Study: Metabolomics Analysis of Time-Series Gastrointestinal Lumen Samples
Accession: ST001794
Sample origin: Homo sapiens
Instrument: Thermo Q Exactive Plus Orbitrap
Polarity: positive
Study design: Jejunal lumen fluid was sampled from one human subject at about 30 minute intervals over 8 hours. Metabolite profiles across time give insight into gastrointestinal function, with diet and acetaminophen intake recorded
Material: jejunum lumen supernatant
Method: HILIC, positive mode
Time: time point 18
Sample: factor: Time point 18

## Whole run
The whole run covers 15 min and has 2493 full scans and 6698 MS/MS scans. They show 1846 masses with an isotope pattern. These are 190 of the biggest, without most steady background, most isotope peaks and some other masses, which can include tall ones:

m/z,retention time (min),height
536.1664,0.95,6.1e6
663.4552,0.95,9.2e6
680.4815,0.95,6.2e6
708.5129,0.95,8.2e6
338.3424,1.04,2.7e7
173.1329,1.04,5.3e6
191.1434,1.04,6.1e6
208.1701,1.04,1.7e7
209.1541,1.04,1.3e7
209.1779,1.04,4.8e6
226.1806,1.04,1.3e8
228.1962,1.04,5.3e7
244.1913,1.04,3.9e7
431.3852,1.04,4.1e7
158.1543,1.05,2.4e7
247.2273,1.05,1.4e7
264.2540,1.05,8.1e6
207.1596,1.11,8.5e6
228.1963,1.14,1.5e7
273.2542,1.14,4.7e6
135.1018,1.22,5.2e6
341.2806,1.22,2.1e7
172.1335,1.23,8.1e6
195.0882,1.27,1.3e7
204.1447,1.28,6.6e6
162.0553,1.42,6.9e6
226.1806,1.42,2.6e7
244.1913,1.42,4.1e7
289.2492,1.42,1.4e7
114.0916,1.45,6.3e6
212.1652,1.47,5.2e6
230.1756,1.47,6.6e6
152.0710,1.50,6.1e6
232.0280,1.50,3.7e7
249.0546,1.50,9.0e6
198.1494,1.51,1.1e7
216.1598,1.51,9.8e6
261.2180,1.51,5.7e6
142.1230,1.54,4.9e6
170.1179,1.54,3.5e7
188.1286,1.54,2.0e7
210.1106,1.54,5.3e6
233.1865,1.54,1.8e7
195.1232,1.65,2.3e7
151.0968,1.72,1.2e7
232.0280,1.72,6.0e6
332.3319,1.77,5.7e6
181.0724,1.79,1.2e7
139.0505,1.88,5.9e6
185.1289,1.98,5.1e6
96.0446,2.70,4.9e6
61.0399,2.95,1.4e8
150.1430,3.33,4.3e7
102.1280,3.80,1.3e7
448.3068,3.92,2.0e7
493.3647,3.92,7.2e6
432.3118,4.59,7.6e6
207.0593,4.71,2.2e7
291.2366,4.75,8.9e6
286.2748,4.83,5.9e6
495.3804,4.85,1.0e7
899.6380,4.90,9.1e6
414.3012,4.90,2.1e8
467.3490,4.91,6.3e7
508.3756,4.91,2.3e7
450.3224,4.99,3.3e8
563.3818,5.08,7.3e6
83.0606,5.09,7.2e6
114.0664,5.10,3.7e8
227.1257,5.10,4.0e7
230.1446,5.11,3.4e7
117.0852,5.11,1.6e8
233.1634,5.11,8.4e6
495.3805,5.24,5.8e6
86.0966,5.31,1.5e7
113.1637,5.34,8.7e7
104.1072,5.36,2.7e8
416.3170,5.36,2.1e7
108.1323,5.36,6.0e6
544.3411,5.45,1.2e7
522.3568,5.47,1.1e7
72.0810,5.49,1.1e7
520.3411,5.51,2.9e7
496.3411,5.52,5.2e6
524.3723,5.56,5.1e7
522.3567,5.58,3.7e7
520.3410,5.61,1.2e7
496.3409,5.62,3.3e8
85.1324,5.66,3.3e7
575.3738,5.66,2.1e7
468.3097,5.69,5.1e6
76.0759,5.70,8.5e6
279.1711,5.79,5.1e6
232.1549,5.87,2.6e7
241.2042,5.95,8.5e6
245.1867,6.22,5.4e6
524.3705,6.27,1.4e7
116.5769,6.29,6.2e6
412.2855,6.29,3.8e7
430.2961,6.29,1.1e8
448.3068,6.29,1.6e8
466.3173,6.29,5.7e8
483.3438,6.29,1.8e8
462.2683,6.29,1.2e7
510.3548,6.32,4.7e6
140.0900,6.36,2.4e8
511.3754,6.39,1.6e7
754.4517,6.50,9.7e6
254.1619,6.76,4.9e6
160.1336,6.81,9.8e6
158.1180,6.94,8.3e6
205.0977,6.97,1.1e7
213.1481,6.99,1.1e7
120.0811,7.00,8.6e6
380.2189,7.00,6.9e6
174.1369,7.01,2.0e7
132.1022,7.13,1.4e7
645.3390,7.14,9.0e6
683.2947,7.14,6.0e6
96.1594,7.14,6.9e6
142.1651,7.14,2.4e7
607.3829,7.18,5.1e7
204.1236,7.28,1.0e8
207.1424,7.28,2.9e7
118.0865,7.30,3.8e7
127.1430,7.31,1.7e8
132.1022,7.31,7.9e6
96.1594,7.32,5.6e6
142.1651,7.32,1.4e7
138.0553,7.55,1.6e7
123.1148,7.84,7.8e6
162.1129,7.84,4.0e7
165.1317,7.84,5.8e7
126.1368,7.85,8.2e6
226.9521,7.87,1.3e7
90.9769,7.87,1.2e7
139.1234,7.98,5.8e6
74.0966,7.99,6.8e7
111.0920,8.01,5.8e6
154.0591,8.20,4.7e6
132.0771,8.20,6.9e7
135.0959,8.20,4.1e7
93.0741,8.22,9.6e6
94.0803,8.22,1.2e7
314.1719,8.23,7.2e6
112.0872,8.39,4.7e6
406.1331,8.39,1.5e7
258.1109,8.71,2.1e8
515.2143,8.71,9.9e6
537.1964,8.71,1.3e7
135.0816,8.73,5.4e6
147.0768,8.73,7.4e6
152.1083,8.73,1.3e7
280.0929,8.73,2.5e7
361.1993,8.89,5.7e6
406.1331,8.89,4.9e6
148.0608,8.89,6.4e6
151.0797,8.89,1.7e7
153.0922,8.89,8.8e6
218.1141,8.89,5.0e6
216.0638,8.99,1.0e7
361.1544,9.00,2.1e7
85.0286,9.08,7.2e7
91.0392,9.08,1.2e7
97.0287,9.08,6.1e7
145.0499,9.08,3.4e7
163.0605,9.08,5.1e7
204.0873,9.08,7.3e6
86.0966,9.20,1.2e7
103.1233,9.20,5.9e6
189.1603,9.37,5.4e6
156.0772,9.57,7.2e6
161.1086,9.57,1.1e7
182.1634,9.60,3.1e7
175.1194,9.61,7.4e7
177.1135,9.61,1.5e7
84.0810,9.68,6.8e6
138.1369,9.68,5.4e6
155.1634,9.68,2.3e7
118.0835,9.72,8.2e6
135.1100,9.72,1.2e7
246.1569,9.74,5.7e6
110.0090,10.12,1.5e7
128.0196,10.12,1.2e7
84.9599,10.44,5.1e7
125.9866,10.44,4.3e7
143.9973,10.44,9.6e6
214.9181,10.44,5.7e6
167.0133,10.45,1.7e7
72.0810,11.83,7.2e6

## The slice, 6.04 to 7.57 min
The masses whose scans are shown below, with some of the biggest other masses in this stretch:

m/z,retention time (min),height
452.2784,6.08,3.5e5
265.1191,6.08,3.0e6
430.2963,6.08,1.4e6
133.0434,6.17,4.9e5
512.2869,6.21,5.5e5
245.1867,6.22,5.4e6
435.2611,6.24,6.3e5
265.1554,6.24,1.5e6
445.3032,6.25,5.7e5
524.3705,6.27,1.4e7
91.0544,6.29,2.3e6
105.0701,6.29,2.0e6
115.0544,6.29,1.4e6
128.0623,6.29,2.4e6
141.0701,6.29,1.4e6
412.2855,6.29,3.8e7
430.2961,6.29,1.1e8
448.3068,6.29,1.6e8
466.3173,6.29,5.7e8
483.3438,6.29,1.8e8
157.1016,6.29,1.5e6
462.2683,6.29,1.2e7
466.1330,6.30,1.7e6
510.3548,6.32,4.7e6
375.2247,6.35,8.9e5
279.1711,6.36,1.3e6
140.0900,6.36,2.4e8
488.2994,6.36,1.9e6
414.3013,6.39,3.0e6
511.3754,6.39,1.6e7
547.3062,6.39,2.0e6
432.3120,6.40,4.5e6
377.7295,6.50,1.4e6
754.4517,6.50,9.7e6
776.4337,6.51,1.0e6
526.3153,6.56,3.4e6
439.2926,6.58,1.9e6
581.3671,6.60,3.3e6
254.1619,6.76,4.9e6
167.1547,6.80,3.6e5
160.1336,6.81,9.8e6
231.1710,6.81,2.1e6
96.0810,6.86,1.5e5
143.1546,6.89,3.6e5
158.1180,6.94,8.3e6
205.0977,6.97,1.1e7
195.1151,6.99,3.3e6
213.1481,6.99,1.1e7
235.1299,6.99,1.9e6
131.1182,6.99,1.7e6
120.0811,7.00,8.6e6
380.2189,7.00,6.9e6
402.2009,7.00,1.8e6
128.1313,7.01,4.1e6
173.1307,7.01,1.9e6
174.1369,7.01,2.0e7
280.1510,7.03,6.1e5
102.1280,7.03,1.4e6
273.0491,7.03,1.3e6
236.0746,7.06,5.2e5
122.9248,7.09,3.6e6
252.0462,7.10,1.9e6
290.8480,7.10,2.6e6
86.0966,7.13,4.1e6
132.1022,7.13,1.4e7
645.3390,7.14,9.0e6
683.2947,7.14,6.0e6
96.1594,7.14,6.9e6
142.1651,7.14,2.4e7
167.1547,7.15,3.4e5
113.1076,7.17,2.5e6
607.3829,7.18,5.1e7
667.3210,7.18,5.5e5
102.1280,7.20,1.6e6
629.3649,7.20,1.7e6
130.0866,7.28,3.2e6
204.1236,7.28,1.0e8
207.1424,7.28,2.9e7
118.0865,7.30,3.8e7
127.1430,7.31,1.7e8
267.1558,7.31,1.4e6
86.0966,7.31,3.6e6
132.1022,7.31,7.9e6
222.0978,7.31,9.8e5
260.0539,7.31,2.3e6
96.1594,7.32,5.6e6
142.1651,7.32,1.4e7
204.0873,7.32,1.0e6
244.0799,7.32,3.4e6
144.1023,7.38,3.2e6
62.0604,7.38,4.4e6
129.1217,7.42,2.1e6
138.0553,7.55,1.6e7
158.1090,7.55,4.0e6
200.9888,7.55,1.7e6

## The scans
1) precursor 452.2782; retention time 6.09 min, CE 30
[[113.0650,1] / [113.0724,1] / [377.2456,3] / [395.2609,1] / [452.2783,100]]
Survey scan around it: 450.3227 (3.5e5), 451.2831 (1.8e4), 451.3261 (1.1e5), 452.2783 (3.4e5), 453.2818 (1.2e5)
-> Composition C26H39NNaO4+; not identified further. Another ion of the same compound would help confirm this.
Peak formulas, by exact mass:
  452.2783 C26H39NNaO4+ (precursor)
  377.2456 C24H34NaO2+ (C2H5NO2 lost)

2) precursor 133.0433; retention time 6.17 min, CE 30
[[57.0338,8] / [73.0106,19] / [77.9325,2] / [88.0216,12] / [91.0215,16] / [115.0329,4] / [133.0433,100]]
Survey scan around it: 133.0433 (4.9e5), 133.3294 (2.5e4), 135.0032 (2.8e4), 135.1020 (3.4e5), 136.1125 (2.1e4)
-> Likely formula C4H8N2OS ([M+H]+, ion C4H9N2OS+).
Peak formulas, by exact mass:
  133.0433 C4H9N2OS+ (precursor)
  115.0329 C4H7N2S+ (H2O lost)
  91.0215 C3H7OS+ (CH2N2 lost)
  88.0216 C3H6NS+ (CH3NO lost)
  73.0106 C3H5S+ (CH4N2O lost)
  57.0338 C3H5O+ (CH4N2S lost)
Candidates for C4H8N2OS [M+H]+, with the chance of each:
  2-oxopropyl carbamimidothioate, CC(=O)CSC(=N)N, p=0.12
  (2-amino-4,5-dihydro-1,3-thiazol-4-yl)methanol, NC1=NC(CO)CS1, p=0.04
  CC1SC(N)=NC1O (in silico), p=0.03
  none of these, p=0.81

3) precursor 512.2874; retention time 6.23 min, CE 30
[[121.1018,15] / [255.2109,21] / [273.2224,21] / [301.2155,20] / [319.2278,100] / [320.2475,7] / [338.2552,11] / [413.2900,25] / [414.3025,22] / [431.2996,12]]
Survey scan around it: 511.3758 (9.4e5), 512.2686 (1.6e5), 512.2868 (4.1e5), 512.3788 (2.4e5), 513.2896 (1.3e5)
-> Likely formula C26H38O9 ([M+NH4]+, ion C26H42NO9+).
Peak formulas, by exact mass:
  413.2900 C23H41O6+ (C3HNO3 lost)
  338.2552 C16H36NO6+
  319.2278 C20H31O3+
  273.2224 C19H29O+
  255.2109 C19H27+
  121.1018 C9H13+

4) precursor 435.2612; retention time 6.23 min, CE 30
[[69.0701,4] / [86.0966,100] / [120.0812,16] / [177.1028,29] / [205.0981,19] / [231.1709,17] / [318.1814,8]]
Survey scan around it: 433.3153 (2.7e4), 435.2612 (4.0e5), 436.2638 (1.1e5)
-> Likely formula C22H34N4O5 ([M+H]+, ion C22H35N4O5+). Likely class: Polypeptides.
Peak formulas, by exact mass:
  318.1814 C17H24N3O3+
  231.1709 C11H23N2O3+
  205.0981 C11H13N2O2+
  177.1028 C10H13N2O+
  120.0812 C8H10N+
  86.0966 C5H12N+

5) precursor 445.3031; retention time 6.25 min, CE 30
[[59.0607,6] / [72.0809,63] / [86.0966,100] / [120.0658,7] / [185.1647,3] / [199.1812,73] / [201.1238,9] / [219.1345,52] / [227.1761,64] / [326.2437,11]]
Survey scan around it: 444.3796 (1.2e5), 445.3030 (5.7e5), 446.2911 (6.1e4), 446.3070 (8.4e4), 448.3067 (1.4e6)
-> Likely formula C21H40N4O6 ([M+H]+, ion C21H41N4O6+). Likely class: Polypeptides.
Peak formulas, by exact mass:
  326.2437 C17H32N3O3+
  227.1761 C12H23N2O2+
  219.1345 C9H19N2O4+
  201.1238 C9H17N2O3+
  199.1812 C11H23N2O+
  120.0658 C4H10NO3+
  86.0966 C5H12N+
  72.0809 C4H10N+
  59.0607 C2H7N2+

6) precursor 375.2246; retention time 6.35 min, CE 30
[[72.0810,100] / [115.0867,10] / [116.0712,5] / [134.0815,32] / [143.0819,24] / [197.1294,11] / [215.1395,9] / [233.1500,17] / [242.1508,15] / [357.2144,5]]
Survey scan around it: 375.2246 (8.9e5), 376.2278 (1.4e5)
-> Likely formula C16H30N4O6 ([M+H]+, ion C16H31N4O6+).
Peak formulas, by exact mass:
  357.2144 C16H29N4O5+ (H2O lost)
  242.1508 C11H20N3O3+
  233.1500 C10H21N2O4+
  215.1395 C10H19N2O3+
  197.1294 C10H17N2O2+
  143.0819 C6H11N2O2+
  134.0815 C5H12NO3+
  116.0712 C5H10NO2+
  115.0867 C5H11N2O+
  72.0810 C4H10N+

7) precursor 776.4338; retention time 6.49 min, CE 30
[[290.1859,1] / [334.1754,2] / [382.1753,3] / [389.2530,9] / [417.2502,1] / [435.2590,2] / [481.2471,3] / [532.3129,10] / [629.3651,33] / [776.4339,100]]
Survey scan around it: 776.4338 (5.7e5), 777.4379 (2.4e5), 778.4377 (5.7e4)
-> Likely formula C39H59N7O8 ([M+Na]+, ion C39H59N7NaO8+).
Peak formulas, by exact mass:
  776.4339 C39H59N7NaO8+ (precursor)
  629.3651 C30H50N6NaO7+
  435.2590 C20H36N4NaO5+
Candidates for C39H59N7O8 [M+Na]+, with the chance of each:
  CC(C)C(N)C(=O)N1CCCC1C(=O)NC(C(=O)NC(C(=O)N1CCCC1C(=O)N1CCCC1C(=O)NC(Cc1ccccc1)C(=O)O)C(C)C)C(C)C (in silico), p=0.14
  none of these, p=0.86

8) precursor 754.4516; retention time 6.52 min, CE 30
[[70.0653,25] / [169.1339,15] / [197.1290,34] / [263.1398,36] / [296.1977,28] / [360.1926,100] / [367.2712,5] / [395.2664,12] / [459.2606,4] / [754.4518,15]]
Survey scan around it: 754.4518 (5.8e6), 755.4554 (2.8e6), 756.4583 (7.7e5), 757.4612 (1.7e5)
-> Elutes with scan 7, and the two masses fit one molecule, C39H59N7O8, as [M+Na]+ there and [M+H]+ here. So this ion is probably C39H60N7O8+.
Peak formulas, by exact mass:
  754.4518 C39H60N7O8+ (precursor)
  459.2606 C24H35N4O5+
  395.2664 C20H35N4O4+
  367.2712 C19H35N4O3+
  360.1926 C19H26N3O4+
  296.1977 C15H26N3O3+
  263.1398 C14H19N2O3+
  197.1290 C10H17N2O2+
  169.1339 C9H17N2O+
  70.0653 C4H8N+
Candidates for C39H59N7O8 [M+H]+, with the chance of each:
  CC(C)C(NC(=O)C1CCCN1)C(=O)NC(C(=O)NC(C(=O)N1CCCC1C(=O)N1CCCC1C(=O)NC(Cc1ccccc1)C(=O)O)C(C)C)C(C)C (in silico), p=0.08
  CC(C)C(N)C(=O)N1CCCC1C(=O)NC(C(=O)NC(C(=O)N1CCCC1C(=O)N1CCCC1C(=O)NC(Cc1ccccc1)C(=O)O)C(C)C)C(C)C (in silico), p=0.04
  none of these, p=0.88

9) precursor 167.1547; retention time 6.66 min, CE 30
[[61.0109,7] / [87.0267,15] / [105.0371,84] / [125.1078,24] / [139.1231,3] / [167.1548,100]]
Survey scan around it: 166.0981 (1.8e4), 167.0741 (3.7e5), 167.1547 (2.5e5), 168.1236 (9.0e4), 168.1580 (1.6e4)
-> Tentative composition C10H19N2+. The spectrum may be mixed.

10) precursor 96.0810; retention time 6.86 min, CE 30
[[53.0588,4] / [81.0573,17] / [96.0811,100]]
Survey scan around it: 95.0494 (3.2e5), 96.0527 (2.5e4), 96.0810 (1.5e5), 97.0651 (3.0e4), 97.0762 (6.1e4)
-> Likely formula C6H9N ([M+H]+, ion C6H10N+). A better scan would help confirm this.
Candidates for C6H9N [M+H]+, with the chance of each:
  2,5-Dimethyl-1H-pyrrole, Cc1ccc(C)[nH]1, p=0.42
  2,4-dimethyl-1H-pyrrole, Cc1c[nH]c(C)c1, p=0.05
  2,3-dimethyl-1H-pyrrole, Cc1cc[nH]c1C, p=0.05
  3,4-dimethyl-1H-pyrrole, Cc1c[nH]cc1C, p=0.03
  none of these, p=0.45

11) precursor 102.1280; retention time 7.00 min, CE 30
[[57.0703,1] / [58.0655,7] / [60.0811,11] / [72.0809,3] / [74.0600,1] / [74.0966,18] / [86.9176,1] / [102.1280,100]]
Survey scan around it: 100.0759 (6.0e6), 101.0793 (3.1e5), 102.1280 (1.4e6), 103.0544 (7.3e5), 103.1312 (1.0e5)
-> Composition C6H16N+; not identified further. Likely class: Organonitrogen compounds.
Peak formulas, by exact mass:
  102.1280 C6H16N+ (precursor)
  74.0966 C4H12N+ (C2H4 lost)
  72.0809 C4H10N+ (C2H6 lost)
  60.0811 C3H10N+ (C3H6 lost)
  58.0655 C3H8N+ (C3H8 lost)
  57.0703 C4H9+ (C2H7N lost)

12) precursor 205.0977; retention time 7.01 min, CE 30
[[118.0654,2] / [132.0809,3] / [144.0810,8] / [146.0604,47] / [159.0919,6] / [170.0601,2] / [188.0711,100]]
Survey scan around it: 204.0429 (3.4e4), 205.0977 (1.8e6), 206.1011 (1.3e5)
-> Neutral formula C11H12N2O2 ([M+H]+); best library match Tryptophan, SMILES NC(Cc1c[nH]c2ccccc12)C(=O)O. Could also be O=C(O)CNCc1c[nH]c2ccccc12. Compound class: Organoheterocyclic compounds > Indoles and derivatives.
Peak formulas, by exact mass:
  188.0711 C11H10NO2+ (NH3 lost)
  170.0601 C11H8NO+ (H2O + NH3 lost)
  159.0919 C10H11N2+ (CH2O2 lost)
  146.0604 C9H8NO+ (C2H5NO lost)
  144.0810 C10H10N+ (CH3NO2 lost)
  132.0809 C9H10N+ (C2H3NO2 lost)
  118.0654 C8H8N+ (C3H5NO2 lost)

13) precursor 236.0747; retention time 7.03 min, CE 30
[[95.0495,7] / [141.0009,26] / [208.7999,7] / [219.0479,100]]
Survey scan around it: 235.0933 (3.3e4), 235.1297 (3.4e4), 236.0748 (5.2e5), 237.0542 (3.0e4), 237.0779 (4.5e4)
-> C12H10O2S, seen as [M+NH4]+; assigned to Diphenylsulfone, O=S(=O)(c1ccccc1)c1ccccc1. Likely class: Benzene and substituted derivatives.
Peak formulas, by exact mass:
  219.0479 C12H11O2S+ (NH3 lost)
  141.0009 C6H5O2S+ (*S(=O)(=O)c1ccccc1)
  95.0495 C6H7O+
Candidates for C12H10O2S [M+NH4]+, with the chance of each:
  Diphenylsulfone, O=S(=O)(c1ccccc1)c1ccccc1, p=0.95
  none of these, p=0.05

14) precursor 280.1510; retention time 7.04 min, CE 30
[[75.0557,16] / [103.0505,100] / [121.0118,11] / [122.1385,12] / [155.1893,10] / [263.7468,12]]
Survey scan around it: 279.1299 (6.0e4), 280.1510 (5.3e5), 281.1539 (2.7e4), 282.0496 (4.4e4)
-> Tentative formulas, best first: C10H22N3O6+, score 0.57. The first would be C10H21N3O6 as [M+H]+. Under C10H22N3O6+: assigned product ions: 103.0505 C3H7N2O2+, 75.0557 C2H7N2O+. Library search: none.

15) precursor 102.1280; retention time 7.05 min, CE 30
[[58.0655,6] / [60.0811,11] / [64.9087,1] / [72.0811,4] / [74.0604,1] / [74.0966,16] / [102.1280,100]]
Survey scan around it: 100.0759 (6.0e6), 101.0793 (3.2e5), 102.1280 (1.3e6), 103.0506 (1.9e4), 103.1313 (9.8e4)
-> Composition C6H16N+; not identified further. Likely class: Organonitrogen compounds.
Peak formulas, by exact mass:
  102.1280 C6H16N+ (precursor)
  74.0966 C4H12N+ (C2H4 lost)
  72.0811 C4H10N+ (C2H6 lost)
  60.0811 C3H10N+ (C3H6 lost)
  58.0655 C3H8N+ (C3H8 lost)

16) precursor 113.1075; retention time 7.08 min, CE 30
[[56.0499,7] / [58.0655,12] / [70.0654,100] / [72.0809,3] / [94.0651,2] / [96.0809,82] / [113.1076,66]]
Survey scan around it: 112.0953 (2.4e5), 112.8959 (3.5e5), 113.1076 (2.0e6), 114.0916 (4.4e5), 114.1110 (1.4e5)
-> Composition C6H13N2+; not identified further.
Peak formulas, by exact mass:
  113.1076 C6H13N2+ (precursor)
  96.0809 C6H10N+ (NH3 lost)
  70.0654 C4H8N+ (C2H5N lost)
  58.0655 C3H8N+ (C3H5N lost)
  56.0499 C3H6N+ (C3H7N lost)

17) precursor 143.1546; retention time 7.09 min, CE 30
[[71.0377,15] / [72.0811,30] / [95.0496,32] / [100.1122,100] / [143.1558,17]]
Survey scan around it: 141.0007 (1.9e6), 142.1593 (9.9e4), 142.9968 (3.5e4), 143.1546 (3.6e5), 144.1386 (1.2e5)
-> Composition C8H19N2+; not identified further.
Peak formulas, by exact mass:
  143.1558 C8H19N2+ (precursor)
  100.1122 C6H14N+ (C2H5N lost)
  72.0811 C4H10N+ (C4H9N lost)

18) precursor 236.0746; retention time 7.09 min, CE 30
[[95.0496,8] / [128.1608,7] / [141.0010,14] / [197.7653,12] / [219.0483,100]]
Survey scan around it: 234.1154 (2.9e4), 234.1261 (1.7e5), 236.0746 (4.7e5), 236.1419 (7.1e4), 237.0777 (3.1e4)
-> C12H10O2S, seen as [M+NH4]+; assigned to Diphenylsulfone, O=S(=O)(c1ccccc1)c1ccccc1. Likely class: Benzene and substituted derivatives.
Peak formulas, by exact mass:
  219.0483 C12H11O2S+ (NH3 lost)
  141.0010 C6H5O2S+ (*S(=O)(=O)c1ccccc1)
  95.0496 C6H7O+
Candidates for C12H10O2S [M+NH4]+, with the chance of each:
  Diphenylsulfone, O=S(=O)(c1ccccc1)c1ccccc1, p=0.95
  none of these, p=0.05

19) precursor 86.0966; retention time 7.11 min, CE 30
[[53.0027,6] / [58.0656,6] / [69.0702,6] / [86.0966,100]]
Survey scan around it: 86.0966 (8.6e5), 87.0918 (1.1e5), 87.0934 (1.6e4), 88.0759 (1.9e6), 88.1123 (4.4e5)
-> Composition C5H12N+; not identified further.
Peak formulas, by exact mass:
  86.0966 C5H12N+ (precursor)
  69.0702 C5H9+ (NH3 lost)
  58.0656 C3H8N+ (C2H4 lost)

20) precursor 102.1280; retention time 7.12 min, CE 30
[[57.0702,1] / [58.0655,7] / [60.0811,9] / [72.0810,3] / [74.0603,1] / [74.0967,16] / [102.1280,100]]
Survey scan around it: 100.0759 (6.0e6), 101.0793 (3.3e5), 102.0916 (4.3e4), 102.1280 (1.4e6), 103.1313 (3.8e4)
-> Composition C6H16N+; not identified further. Likely class: Organonitrogen compounds.
Peak formulas, by exact mass:
  102.1280 C6H16N+ (precursor)
  74.0967 C4H12N+ (C2H4 lost)
  72.0810 C4H10N+ (C2H6 lost)
  60.0811 C3H10N+ (C3H6 lost)
  58.0655 C3H8N+ (C3H8 lost)
  57.0702 C4H9+ (C2H7N lost)

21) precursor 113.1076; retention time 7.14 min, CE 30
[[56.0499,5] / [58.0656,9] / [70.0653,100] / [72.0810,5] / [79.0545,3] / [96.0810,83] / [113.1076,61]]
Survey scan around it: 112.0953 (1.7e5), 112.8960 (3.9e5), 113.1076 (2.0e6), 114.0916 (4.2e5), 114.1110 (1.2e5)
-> Composition C6H13N2+; not identified further.
Peak formulas, by exact mass:
  113.1076 C6H13N2+ (precursor)
  96.0810 C6H10N+ (NH3 lost)
  72.0810 C4H10N+ (C2H3N lost)
  70.0653 C4H8N+ (C2H5N lost)
  58.0656 C3H8N+ (C3H5N lost)
  56.0499 C3H6N+ (C3H7N lost)

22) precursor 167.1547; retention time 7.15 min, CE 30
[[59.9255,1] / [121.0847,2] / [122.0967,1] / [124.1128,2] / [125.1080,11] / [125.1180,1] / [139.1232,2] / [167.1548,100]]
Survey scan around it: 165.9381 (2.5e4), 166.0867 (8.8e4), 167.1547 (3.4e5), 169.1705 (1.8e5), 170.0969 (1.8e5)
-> Composition C10H19N2+; not identified further.
Peak formulas, by exact mass:
  167.1548 C10H19N2+ (precursor)
  139.1232 C8H15N2+ (C2H4 lost)
  125.1080 C7H13N2+ (C3H6 lost)
  124.1128 C8H14N+ (C2H5N lost)
  122.0967 C8H12N+ (C2H7N lost)

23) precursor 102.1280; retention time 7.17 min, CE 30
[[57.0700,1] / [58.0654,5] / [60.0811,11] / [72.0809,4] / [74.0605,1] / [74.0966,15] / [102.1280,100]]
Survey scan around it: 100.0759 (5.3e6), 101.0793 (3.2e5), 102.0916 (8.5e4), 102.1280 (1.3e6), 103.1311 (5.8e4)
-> Composition C6H16N+; not identified further. Likely class: Organonitrogen compounds.
Peak formulas, by exact mass:
  102.1280 C6H16N+ (precursor)
  74.0966 C4H12N+ (C2H4 lost)
  72.0809 C4H10N+ (C2H6 lost)
  60.0811 C3H10N+ (C3H6 lost)
  58.0654 C3H8N+ (C3H8 lost)
  57.0700 C4H9+ (C2H7N lost)

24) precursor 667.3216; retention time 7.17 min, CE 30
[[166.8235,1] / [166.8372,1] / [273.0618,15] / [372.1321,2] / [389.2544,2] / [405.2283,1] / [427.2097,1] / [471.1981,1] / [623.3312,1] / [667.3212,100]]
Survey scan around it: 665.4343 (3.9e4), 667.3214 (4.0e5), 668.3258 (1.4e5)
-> Tentative formulas, best first: C34H48N2NaO10+, score 0.18. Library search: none.

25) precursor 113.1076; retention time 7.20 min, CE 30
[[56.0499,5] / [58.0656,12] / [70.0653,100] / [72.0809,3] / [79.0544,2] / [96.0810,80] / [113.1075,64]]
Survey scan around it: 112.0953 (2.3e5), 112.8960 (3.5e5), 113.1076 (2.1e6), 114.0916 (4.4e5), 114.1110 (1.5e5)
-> Composition C6H13N2+; not identified further.
Peak formulas, by exact mass:
  113.1075 C6H13N2+ (precursor)
  96.0810 C6H10N+ (NH3 lost)
  70.0653 C4H8N+ (C2H5N lost)
  58.0656 C3H8N+ (C3H5N lost)
  56.0499 C3H6N+ (C3H7N lost)

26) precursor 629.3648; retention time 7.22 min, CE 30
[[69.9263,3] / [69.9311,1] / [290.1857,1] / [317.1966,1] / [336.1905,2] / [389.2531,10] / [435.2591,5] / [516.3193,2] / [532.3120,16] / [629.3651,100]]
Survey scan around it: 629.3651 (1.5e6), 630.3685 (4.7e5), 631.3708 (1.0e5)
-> [M+Na]+ of C30H50N6O7; a weak lead is CC(C)C(NC(=O)C1CCCN1)C(=O)NC(C(=O)NC(C(=O)N1CCCC1C(=O)N1CCCC1C(=O)O)C(C)C)C(C)C or something close to it. Likely class: Polypeptides. Another ion of the same compound would help confirm this.
Peak formulas, by exact mass:
  629.3651 C30H50N6NaO7+ (precursor)
  532.3120 C25H43N5NaO6+ (C5H7NO lost)
  516.3193 C27H42N5O5+
  435.2591 C20H36N4NaO5+
  336.1905 C15H27N3NaO4+

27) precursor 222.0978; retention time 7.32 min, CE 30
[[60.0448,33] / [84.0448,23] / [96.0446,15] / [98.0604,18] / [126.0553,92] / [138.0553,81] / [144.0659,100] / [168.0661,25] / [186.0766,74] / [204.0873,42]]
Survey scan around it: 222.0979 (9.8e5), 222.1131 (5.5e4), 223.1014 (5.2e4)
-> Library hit: N-acetylglucosamine; C8H15NO6; [M+H]+; CC(O)=NC1C(O)OC(CO)C(O)C1O. The isomer N-Acetyl-D-Mannosamine (CC(=O)NC(C=O)C(O)C(O)C(O)CO) fits about as well. (Organooxygen compounds).
Peak formulas, by exact mass:
  204.0873 C8H14NO5+ (H2O lost)
  186.0766 C8H12NO4+ (2 H2O lost)
  168.0661 C8H10NO3+ (3 H2O lost)
  144.0659 C6H10NO3+ (C2H6O3 lost)
  138.0553 C7H8NO2+
  126.0553 C6H8NO2+
  98.0604 C5H8NO+
  96.0446 C5H6NO+
  84.0448 C4H6NO+
  60.0448 C2H6NO+

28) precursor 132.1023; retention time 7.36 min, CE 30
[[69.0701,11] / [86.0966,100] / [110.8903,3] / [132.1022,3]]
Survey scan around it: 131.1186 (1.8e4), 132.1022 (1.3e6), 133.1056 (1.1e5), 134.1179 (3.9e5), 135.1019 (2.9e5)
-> Likely formula C6H13NO2 ([M+H]+, ion C6H14NO2+). Likely class: Carboxylic acids and derivatives.
Peak formulas, by exact mass:
  132.1022 C6H14NO2+ (precursor)
  86.0966 C5H12N+ (CH2O2 lost)
  69.0701 C5H9+ (CH5NO2 lost)

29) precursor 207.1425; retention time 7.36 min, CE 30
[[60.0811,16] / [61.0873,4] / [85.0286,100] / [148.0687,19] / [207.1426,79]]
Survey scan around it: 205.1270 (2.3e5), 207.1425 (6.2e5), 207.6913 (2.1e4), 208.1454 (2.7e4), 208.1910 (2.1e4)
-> Mass differences fit C3H9N to 148.0687. Formula: undetermined. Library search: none.

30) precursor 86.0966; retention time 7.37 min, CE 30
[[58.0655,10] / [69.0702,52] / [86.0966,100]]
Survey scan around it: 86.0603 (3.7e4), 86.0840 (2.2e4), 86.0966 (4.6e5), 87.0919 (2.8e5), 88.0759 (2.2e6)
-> Comes out with scan 28, whose fragments include this mass, so it may be a piece broken off in the ion source. Without that clue: Likely formula C5H11N ([M+H]+, ion C5H12N+).
Peak formulas, by exact mass:
  86.0966 C5H12N+ (precursor)
  69.0702 C5H9+ (NH3 lost)
  58.0655 C3H8N+ (C2H4 lost)

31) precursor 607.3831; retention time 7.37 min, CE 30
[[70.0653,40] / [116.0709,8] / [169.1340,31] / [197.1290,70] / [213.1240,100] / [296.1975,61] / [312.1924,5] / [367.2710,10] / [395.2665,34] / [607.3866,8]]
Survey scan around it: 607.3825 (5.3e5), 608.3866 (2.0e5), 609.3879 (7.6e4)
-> [M+H]+ of C30H50N6O7; a weak lead is CC(C)C(NC(=O)C1CCCN1)C(=O)NC(C(=O)NC(C(=O)N1CCCC1C(=O)N1CCCC1C(=O)O)C(C)C)C(C)C or something close to it. Likely class: Polypeptides.
Peak formulas, by exact mass:
  607.3866 C30H51N6O7+ (precursor)
  395.2665 C20H35N4O4+
  312.1924 C15H26N3O4+
  296.1975 C15H26N3O3+
  213.1240 C10H17N2O3+
  197.1290 C10H17N2O2+
  169.1340 C9H17N2O+
  116.0709 C5H10NO2+
  70.0653 C4H8N+

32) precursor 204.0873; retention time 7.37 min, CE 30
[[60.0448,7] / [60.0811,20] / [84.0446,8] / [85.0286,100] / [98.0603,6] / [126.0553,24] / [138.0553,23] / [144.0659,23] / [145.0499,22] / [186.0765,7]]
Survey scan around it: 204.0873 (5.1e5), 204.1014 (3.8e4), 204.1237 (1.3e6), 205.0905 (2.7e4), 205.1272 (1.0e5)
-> Appears at about the same time as scan 27, which has this ion among its fragments, so it may be a piece formed before the scan. Going by this scan only: Tentatively N-acetylglucosamine, CC(=O)NC1C(O)OC(CO)C(O)C1O (C8H15NO6, [M+H-H2O]+). Likely class: Organooxygen compounds. The spectrum may be mixed.
Peak formulas, by exact mass:
  186.0765 C8H12NO4+ (H2O lost)
  145.0499 C6H9O4+ (C2H5NO lost)
  144.0659 C6H10NO3+ (C2H4O2 lost)
  138.0553 C7H8NO2+
  126.0553 C6H8NO2+ (C2H6O3 lost)
  98.0603 C5H8NO+
  85.0286 C4H5O2+
  84.0446 C4H6NO+
  60.0811 C3H10N+
  60.0448 C2H6NO+
Candidates, with the chance of each:
  N-acetylglucosamine, CC(=O)NC1C(O)OC(CO)C(O)C1O as [M+H-H2O]+, p=0.57
  N-Acetyl-glucopyranosylamine, CC(=O)NC1OC(CO)C(O)C(O)C1O as [M+H-H2O]+, p=0.09
  CC1=NC2C(O1)OC(CO)C(O)C2O as [M+H]+, p=0.03
  none of these, p=0.31

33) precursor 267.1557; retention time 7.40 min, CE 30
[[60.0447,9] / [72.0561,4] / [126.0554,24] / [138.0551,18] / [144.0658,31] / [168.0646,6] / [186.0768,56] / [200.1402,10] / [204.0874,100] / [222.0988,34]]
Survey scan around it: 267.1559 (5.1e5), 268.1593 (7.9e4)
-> Tentatively CCOC1OC(CO)C(O)C(O)C1NC(C)=O (C10H19NO6, [M+NH4]+). Likely class: Organooxygen compounds.
Peak formulas, by exact mass:
  222.0988 C8H16NO6+ (C2H7N lost)
  204.0874 C8H14NO5+
  186.0768 C8H12NO4+
  144.0658 C6H10NO3+
  138.0551 C7H8NO2+
  126.0554 C6H8NO2+
  60.0447 C2H6NO+
Candidates for C10H19NO6 [M+NH4]+, with the chance of each:
  CCOC1OC(CO)C(O)C(O)C1NC(C)=O, p=0.55
  none of these, p=0.45

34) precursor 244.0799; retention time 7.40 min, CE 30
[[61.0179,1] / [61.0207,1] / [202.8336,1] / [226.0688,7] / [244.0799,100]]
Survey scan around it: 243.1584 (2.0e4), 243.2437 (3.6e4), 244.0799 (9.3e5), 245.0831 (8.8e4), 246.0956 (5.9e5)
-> Appears at about the same time as scan 27, and together they fit one molecule, C8H15NO6, as [M+H]+ there and [M+Na]+ here. The ion is then C8H15NNaO6+.
Peak formulas, by exact mass:
  244.0799 C8H15NNaO6+ (precursor)
  226.0688 C8H13NNaO5+ (H2O lost)

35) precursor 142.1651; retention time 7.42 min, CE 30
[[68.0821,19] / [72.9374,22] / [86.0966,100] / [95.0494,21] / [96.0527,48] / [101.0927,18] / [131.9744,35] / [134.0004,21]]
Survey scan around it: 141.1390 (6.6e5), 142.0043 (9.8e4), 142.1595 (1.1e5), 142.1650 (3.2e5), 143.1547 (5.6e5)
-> Formula: undetermined. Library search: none. The spectrum may be mixed.

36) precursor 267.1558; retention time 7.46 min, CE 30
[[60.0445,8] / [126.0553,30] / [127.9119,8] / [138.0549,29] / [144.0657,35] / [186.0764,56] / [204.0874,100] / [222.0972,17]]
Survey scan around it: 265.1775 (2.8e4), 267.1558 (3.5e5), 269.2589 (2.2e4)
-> Tentatively CCOC1OC(CO)C(O)C(O)C1NC(C)=O (C10H19NO6, [M+NH4]+). Likely class: Organooxygen compounds.
Peak formulas, by exact mass:
  222.0972 C8H16NO6+ (C2H7N lost)
  204.0874 C8H14NO5+
  186.0764 C8H12NO4+
  144.0657 C6H10NO3+
  138.0549 C7H8NO2+
  126.0553 C6H8NO2+
  60.0445 C2H6NO+
Candidates for C10H19NO6 [M+NH4]+, with the chance of each:
  CCOC1OC(CO)C(O)C(O)C1NC(C)=O, p=0.56
  none of these, p=0.44

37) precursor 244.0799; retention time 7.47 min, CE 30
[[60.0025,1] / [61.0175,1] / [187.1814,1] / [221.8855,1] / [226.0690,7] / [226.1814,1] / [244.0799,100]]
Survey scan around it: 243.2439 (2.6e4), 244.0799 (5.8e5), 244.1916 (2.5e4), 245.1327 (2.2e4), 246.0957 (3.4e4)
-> Appears at about the same time as scan 27, and the two masses fit one molecule, C8H15NO6, as [M+H]+ there and [M+Na]+ here. The ion is then C8H15NNaO6+.
Peak formulas, by exact mass:
  244.0799 C8H15NNaO6+ (precursor)
  226.0690 C8H13NNaO5+ (H2O lost)

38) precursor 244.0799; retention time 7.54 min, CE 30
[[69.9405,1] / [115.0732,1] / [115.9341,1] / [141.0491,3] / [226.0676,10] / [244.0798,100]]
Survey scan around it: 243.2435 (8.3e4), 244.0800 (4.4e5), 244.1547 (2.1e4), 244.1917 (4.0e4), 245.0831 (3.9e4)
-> This mass peaks at the same time as that of scan 27, and the two masses fit one molecule, C8H15NO6, as [M+H]+ there and [M+Na]+ here. That would make the ion C8H15NNaO6+.

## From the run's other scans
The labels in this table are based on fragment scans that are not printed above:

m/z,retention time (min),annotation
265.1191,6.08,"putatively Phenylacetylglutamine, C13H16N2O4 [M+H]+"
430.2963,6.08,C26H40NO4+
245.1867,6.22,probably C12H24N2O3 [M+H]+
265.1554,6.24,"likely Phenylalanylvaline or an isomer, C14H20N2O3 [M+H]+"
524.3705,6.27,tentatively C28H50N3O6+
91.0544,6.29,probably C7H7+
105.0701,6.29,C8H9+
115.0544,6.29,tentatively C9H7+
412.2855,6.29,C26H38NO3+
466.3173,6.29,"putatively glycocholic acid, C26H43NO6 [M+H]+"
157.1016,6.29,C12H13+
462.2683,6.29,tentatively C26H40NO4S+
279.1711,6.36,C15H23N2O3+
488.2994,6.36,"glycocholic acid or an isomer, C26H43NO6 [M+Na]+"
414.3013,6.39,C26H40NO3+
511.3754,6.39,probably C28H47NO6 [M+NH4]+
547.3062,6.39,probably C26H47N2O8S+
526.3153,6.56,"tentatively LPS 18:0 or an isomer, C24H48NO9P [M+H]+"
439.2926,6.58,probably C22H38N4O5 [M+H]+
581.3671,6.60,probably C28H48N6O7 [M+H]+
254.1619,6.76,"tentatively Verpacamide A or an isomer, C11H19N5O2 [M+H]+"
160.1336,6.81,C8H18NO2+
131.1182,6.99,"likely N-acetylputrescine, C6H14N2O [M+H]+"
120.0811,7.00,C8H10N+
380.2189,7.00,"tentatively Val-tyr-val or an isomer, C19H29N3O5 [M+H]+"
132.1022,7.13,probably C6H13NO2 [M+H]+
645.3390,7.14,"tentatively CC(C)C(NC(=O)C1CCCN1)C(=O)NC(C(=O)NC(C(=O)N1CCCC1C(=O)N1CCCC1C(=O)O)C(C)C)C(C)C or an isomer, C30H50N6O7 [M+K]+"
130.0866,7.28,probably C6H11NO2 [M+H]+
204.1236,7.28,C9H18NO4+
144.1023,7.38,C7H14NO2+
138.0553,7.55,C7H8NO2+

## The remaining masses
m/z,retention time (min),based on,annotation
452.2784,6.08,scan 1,probably C26H39NNaO4+
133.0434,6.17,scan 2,probably C4H8N2OS [M+H]+
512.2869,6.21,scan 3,probably C26H38O9 [M+NH4]+
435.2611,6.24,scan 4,probably C22H34N4O5 [M+H]+
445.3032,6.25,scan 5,probably C21H40N4O6 [M+H]+
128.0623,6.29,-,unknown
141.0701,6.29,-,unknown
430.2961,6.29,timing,probably [M+H-2H2O]+ of the molecule that gives 466.3173 (putatively glycocholic acid)
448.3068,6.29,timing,probably [M+H-H2O]+ of the molecule that gives 466.3173 (putatively glycocholic acid)
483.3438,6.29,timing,probably [M+NH4]+ of the molecule that gives 466.3173 (putatively glycocholic acid)
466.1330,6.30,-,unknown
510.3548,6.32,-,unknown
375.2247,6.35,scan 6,probably C16H30N4O6 [M+H]+
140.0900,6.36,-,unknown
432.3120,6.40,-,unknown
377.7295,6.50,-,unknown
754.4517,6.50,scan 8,probably C39H59N7O8 [M+H]+
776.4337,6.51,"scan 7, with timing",probably [M+Na]+ of the molecule that gives 754.4517 (C39H59N7O8)
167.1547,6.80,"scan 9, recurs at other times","tentatively C10H19N2+ (the spectrum may be mixed) (perhaps background, or a peak's tail)"
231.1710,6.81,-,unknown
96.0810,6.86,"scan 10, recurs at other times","probably C6H9N [M+H]+ (perhaps background, or a peak's tail)"
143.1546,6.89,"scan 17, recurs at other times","C8H19N2+ (perhaps background, or a peak's tail)"
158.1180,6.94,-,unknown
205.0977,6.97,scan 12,"putatively Tryptophan or an isomer, C11H12N2O2 [M+H]+"
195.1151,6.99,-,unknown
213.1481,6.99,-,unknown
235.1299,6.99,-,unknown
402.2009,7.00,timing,probably [M+Na]+ of the molecule that gives 380.2189 (tentatively Val-tyr-val or an isomer)
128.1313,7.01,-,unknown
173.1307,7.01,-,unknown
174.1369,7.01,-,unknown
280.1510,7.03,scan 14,unknown
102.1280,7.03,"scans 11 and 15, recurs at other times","C6H16N+ (perhaps background, or a peak's tail)"
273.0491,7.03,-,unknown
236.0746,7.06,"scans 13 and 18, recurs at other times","Diphenylsulfone, C12H10O2S [M+NH4]+, usually a lab contaminant (perhaps background, or a peak's tail)"
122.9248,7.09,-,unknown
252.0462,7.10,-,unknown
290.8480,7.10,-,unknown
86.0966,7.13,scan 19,C5H12N+
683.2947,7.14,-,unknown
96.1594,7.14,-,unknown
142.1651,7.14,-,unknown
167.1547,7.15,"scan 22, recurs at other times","C10H19N2+ (perhaps background, or a peak's tail)"
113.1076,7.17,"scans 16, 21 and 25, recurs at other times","C6H13N2+ (perhaps background, or a peak's tail)"
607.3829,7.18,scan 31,"tentatively CC(C)C(NC(=O)C1CCCN1)C(=O)NC(C(=O)NC(C(=O)N1CCCC1C(=O)N1CCCC1C(=O)O)C(C)C)C(C)C or an isomer, C30H50N6O7 [M+H]+"
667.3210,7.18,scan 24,unknown
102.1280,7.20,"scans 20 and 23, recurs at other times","C6H16N+ (perhaps background, or a peak's tail)"
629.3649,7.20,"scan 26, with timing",probably [M+Na]+ of the molecule that gives 607.3829 (C30H50N6O7)
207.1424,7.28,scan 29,unknown
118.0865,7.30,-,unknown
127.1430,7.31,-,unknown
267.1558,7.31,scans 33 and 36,"tentatively CCOC1OC(CO)C(O)C(O)C1NC(C)=O, C10H19NO6 [M+NH4]+"
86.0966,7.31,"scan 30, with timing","C5H12N+, probably an in-source fragment of the molecule that gives 132.1022 (C6H13NO2)"
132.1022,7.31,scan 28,probably C6H13NO2 [M+H]+
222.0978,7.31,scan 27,"putatively N-acetylglucosamine or an isomer, C8H15NO6 [M+H]+"
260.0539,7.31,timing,probably [M+K]+ of the molecule that gives 222.0978 (putatively N-acetylglucosamine or an isomer)
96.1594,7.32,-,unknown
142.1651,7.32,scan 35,unknown
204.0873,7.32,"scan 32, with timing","tentatively N-acetylglucosamine, C8H15NO6 [M+H-H2O]+ (the spectrum may be mixed), though it may just be an in-source fragment of the molecule that gives 222.0978 (putatively N-acetylglucosamine or an isomer)"
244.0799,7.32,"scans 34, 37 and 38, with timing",probably [M+Na]+ of the molecule that gives 222.0978 (putatively N-acetylglucosamine or an isomer)
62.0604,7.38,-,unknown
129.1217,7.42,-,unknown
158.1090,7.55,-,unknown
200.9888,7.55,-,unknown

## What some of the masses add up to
- At 6.29 min, 4 masses probably come from one molecule, putatively glycocholic acid (C26H43NO6): 466.3173 [M+H]+, 483.3438 [M+NH4]+, 448.3068 [M+H-H2O]+ and 430.2961 [M+H-2H2O]+.
- At 6.50 min, 2 masses probably come from one molecule, C39H59N7O8: 754.4517 [M+H]+ and 776.4337 [M+Na]+.
- At 7.00 min, 2 masses probably come from one molecule, tentatively Val-tyr-val or an isomer (C19H29N3O5): 380.2189 [M+H]+ and 402.2009 [M+Na]+.
- At 7.18 min, 2 masses probably come from one molecule, tentatively CC(C)C(NC(=O)C1CCCN1)C(=O)NC(C(=O)NC(C(=O)N1CCCC1C(=O)N1CCCC1C(=O)O)C(C)C)C(C)C or an isomer (C30H50N6O7): 607.3829 [M+H]+ and 629.3649 [M+Na]+.
- At 7.31 min, 3 masses probably come from one molecule, putatively N-acetylglucosamine or an isomer (C8H15NO6): 222.0978 [M+H]+, 244.0799 [M+Na]+ and 260.0539 [M+K]+.
- At 7.31 min, 2 masses probably come from one molecule, C6H13NO2: 132.1022 [M+H]+ and 86.0966 fragment.